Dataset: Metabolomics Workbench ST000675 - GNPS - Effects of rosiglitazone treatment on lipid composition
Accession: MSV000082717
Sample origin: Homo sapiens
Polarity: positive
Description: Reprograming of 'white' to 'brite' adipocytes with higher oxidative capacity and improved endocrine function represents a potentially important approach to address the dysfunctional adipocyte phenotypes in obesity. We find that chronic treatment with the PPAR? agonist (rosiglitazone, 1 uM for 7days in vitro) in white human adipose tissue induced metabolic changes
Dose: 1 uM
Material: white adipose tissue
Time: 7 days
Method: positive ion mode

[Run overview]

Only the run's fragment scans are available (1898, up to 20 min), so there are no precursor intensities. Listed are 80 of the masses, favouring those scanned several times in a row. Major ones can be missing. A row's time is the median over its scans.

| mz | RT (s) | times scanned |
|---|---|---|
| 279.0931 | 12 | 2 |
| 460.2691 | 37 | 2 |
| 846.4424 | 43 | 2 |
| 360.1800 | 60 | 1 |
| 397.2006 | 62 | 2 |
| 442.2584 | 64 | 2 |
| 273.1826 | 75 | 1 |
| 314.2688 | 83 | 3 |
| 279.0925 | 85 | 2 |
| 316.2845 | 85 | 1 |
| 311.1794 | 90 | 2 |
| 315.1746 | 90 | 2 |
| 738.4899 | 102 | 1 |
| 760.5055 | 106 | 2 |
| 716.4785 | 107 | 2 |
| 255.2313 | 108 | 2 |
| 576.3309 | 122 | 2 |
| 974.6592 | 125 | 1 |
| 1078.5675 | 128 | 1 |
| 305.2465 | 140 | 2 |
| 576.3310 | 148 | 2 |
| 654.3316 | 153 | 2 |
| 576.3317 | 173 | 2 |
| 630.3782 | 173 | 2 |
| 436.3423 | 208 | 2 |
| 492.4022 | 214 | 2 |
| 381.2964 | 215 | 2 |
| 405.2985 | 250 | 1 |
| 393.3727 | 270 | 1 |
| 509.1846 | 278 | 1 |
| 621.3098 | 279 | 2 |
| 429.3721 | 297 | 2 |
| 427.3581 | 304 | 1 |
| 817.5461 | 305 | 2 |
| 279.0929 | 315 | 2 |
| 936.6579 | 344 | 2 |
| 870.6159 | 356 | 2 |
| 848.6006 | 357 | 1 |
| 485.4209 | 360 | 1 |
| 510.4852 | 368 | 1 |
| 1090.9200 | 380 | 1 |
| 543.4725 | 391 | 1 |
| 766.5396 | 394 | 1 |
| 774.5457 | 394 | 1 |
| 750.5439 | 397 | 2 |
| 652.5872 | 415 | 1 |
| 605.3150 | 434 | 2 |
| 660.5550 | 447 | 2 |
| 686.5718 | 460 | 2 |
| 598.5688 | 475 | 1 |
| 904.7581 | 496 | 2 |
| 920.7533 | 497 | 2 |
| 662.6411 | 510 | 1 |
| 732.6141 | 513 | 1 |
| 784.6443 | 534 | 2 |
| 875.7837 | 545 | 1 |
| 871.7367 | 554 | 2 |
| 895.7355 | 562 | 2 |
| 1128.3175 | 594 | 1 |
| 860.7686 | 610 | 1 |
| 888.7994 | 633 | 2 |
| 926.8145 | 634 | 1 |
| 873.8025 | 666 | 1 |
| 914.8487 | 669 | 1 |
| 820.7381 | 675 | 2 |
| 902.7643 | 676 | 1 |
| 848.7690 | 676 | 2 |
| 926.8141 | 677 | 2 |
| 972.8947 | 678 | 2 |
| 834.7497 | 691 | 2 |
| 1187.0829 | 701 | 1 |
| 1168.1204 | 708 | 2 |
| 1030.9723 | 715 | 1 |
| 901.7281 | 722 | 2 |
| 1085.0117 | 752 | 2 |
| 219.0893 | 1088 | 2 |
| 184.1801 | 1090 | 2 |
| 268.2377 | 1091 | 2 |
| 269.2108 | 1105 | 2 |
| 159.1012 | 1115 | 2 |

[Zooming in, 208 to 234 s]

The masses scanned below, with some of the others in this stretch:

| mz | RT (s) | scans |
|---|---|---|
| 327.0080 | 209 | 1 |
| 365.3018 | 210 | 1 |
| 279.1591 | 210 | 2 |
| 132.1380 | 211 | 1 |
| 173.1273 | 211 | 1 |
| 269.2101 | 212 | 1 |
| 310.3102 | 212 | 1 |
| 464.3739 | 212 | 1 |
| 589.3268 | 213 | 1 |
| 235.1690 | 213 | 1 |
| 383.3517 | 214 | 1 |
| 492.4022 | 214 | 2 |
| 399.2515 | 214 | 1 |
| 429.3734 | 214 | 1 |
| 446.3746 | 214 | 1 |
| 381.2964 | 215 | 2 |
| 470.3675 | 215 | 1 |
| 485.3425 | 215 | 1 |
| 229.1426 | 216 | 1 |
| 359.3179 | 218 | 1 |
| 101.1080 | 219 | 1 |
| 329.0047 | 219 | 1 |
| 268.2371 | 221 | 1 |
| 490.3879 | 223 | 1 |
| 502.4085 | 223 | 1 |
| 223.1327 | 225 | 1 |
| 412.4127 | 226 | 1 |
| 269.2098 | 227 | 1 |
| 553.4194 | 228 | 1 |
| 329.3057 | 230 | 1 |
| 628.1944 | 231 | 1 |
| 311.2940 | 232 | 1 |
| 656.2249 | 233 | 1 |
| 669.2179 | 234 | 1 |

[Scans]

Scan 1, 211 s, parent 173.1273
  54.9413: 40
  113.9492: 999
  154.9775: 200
Best ion formula, uncertain: C8H17N2O2+. Some main peaks are unassigned, so the spectrum may be mixed.

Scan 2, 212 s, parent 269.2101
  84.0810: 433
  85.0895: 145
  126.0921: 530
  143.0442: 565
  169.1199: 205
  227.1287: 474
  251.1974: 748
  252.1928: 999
No confident formula. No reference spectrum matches.

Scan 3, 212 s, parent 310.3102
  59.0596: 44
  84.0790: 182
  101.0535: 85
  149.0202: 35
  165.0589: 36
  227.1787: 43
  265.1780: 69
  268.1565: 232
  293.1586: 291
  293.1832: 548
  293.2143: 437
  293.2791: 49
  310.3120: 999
Best ion formula, uncertain: C20H40NO+. A better scan would help confirm this.

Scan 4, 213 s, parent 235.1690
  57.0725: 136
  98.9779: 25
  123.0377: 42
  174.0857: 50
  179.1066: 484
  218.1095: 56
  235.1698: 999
Tentatively 3,5-Ditert-butyl-4-hydroxybenzaldehyde, CC(C)(C)c1cc(C=O)cc(C(C)(C)C)c1O or a related isomer (C15H22O2, [M+H]+). Estimated probability 0.55.
Possible structures for C15H22O2 [M+H]+ (probability): 3,5-Ditert-butyl-4-hydroxybenzaldehyde, CC(C)(C)c1cc(C=O)cc(C(C)(C)C)c1O: 0.43; 3,5-Di-tert-butylsalicylaldehyde, CC(C)(C)c1cc(C=O)c(O)c(C(C)(C)C)c1: 0.06; other: 0.51
Peak formulas, by exact mass: 179.1066 C11H15O2+ (C4H8 lost); 235.1698 C15H23O2+ precursor

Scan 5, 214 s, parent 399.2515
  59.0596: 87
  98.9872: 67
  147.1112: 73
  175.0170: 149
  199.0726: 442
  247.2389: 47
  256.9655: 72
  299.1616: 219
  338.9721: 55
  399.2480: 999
[M+H]+ of C18H39O7P; probably Tri(butoxyethyl)phosphate, CCCCOCCOP(=O)(OCCOCCCC)OCCOCCCC or a near isomer. Estimated probability 0.83. Class: Organic phosphoric acids and derivatives.
Possible structures for C18H39O7P [M+H]+ (probability): Tri(butoxyethyl)phosphate, CCCCOCCOP(=O)(OCCOCCCC)OCCOCCCC: 0.43; other: 0.57
Peak formulas, by exact mass: 199.0726 C6H16O5P+; 299.1616 C12H28O6P+; 399.2480 C18H40O7P+ precursor

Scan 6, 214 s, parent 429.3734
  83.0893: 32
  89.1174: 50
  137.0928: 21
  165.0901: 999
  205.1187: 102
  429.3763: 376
Best ion formula, uncertain: C29H49O2+. Estimated probability 0.75.
Peak formulas, by exact mass: 165.0901 C10H13O2+; 429.3763 C29H49O2+ precursor

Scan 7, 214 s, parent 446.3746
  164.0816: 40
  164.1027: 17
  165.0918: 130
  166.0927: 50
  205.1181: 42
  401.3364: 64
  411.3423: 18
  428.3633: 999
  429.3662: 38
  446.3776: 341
Losses from the precursor: H2O to 428.3633. Candidate ion formulas, none certain: C27H48N3O2+, score 0.83. Top candidate: [M+H]+ of C27H47N3O2. Assuming C27H48N3O2+: fragments: 428.3633 C27H46N3O+, 165.0918 C10H13O2+. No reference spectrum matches.

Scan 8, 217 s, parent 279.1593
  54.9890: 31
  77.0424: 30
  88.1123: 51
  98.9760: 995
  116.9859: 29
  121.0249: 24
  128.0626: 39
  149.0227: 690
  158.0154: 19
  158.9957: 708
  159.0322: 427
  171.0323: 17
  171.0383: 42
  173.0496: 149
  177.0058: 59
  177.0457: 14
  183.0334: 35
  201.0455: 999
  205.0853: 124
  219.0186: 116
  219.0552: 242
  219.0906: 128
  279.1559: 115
Reads as calcium adduct ion (CaC10H27N2O4+). Estimated probability 0.73.

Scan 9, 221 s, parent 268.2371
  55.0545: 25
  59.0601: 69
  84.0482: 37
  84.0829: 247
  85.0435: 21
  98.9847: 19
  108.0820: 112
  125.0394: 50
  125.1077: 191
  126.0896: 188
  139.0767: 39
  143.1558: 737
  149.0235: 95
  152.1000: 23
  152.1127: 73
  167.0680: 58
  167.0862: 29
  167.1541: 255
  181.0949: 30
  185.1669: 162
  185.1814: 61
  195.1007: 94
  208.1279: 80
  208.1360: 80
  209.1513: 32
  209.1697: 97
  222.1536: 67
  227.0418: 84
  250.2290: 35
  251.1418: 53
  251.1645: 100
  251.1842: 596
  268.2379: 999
Low-mass fragments fit 167.1541 C10H19N2+, 125.1077 C7H13N2+, 59.0601 C2H7N2+. No confident formula. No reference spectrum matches.

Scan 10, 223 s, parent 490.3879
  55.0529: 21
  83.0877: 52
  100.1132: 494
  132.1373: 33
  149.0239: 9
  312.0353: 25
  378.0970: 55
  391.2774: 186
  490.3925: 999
Best ion formula, uncertain: C30H52NO4+. A better scan would help confirm this. Estimated probability 0.69.
Peak formulas, by exact mass: 100.1132 C6H14N+; 490.3925 C30H52NO4+ precursor

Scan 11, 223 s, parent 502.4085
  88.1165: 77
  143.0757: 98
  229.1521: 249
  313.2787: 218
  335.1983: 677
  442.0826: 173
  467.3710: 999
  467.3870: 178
Ion formula C28H56NO6+; adduct and structure open. A better scan would help confirm this.

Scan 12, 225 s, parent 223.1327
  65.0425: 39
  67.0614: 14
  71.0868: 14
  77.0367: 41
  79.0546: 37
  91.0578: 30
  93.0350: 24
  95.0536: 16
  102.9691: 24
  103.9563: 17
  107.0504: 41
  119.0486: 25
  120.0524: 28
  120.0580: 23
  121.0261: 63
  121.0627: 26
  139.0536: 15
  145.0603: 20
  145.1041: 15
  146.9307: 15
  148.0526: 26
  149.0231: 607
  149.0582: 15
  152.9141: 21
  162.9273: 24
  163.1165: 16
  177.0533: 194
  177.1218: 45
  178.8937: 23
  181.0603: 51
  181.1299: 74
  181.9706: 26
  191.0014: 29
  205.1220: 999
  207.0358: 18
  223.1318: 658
Likely formula C13H18O3 ([M+H]+, ion C13H19O3+). Estimated probability 0.93.
Possible structures for C13H18O3 [M+H]+ (probability): 1-Hydroxyibuprofen, CC(C(=O)O)c1ccc(C(O)C(C)C)cc1: 0.08; 2-hydroxy-3,5-di(propan-2-yl)benzoic acid, CC(C)c1cc(C(=O)O)c(O)c(C(C)C)c1: 0.05; other: 0.87
Peak formulas, by exact mass: 205.1220 C13H17O2+ (H2O lost); 223.1318 C13H19O3+ precursor

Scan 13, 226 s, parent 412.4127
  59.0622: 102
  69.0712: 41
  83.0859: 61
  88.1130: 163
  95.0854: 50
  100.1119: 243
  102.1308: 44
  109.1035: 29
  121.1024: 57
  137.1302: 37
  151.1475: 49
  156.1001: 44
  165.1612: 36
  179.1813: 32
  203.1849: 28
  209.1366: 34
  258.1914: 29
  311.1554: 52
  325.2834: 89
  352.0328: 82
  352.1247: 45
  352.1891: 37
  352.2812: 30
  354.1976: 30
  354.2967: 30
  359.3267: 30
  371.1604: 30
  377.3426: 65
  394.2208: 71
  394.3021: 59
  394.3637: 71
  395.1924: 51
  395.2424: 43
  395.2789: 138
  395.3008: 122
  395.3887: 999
Best ion formula, uncertain: C26H54NO2+. Estimated probability 0.79.
Peak formulas, by exact mass: 83.0859 C6H11+; 95.0854 C7H11+; 121.1024 C9H13+; 151.1475 C11H19+; 395.3887 C26H51O2+ (NH3 lost)

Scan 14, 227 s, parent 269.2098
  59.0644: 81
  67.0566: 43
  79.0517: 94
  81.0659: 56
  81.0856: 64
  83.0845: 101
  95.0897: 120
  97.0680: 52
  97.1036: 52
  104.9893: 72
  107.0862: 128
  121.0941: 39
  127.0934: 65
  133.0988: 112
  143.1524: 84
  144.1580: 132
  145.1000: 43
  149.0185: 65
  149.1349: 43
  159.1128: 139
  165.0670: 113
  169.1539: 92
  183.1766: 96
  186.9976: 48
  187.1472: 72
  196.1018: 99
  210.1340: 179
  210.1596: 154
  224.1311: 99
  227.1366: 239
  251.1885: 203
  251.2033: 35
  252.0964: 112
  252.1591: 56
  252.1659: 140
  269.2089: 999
Low-mass fragments fit 107.0862 C8H11+, 83.0845 C6H11+. No confident formula. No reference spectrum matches.

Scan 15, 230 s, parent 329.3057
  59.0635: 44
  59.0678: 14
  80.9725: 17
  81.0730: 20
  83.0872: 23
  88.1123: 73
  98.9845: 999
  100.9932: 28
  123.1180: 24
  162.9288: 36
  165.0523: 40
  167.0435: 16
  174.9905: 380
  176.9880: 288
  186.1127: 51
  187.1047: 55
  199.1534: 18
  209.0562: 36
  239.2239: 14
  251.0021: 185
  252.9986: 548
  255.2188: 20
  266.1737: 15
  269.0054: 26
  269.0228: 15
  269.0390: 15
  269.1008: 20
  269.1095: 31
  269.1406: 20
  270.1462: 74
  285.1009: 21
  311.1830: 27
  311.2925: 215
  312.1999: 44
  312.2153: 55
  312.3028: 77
Likely formula C20H40O3 ([M+H]+, ion C20H41O3+). Some main peaks are unassigned, so the spectrum may be mixed.

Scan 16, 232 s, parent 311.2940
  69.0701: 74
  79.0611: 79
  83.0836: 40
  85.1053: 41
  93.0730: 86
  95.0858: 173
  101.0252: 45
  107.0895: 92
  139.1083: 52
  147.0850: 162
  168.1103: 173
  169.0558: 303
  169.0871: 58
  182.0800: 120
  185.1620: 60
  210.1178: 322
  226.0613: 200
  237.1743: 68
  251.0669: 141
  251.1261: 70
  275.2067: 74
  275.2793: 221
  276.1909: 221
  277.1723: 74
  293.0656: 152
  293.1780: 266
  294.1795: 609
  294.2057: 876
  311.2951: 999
Best ion formula, uncertain: C20H39O2+.

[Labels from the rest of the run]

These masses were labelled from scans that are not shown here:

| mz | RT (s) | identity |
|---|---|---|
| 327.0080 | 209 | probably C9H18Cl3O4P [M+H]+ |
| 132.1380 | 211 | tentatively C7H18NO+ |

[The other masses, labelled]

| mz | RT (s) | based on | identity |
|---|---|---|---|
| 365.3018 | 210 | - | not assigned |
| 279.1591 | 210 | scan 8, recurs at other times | probably a calcium adduct ion (perhaps background, or a peak's tail) |
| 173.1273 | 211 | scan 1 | tentatively C8H17N2O2+ (the spectrum may be mixed) |
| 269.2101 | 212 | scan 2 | not assigned |
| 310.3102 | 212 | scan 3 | tentatively C20H40NO+ |
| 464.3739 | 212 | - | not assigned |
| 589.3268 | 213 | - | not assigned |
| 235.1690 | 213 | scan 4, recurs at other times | tentatively 3,5-Ditert-butyl-4-hydroxybenzaldehyde or an isomer, C15H22O2 [M+H]+, usually a lab contaminant (perhaps background, or a peak's tail) |
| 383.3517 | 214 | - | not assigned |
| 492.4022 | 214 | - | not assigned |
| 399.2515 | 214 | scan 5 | likely Tri(butoxyethyl)phosphate or an isomer, C18H39O7P [M+H]+, usually a lab contaminant |
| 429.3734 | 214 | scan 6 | tentatively C29H49O2+ |
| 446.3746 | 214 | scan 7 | not assigned |
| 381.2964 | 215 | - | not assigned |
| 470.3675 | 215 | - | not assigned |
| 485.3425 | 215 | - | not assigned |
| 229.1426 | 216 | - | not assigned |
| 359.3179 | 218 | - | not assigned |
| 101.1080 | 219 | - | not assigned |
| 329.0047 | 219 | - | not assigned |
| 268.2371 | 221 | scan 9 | not assigned |
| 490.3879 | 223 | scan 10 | tentatively C30H52NO4+ |
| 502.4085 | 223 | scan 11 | probably C28H56NO6+ |
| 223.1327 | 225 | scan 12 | probably C13H18O3 [M+H]+ |
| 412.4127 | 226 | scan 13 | tentatively C26H54NO2+ |
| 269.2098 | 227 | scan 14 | not assigned |
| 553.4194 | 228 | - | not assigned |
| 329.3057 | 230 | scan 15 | probably C20H40O3 [M+H]+ (the spectrum may be mixed) |
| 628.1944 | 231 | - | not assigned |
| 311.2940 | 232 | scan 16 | tentatively C20H39O2+ |
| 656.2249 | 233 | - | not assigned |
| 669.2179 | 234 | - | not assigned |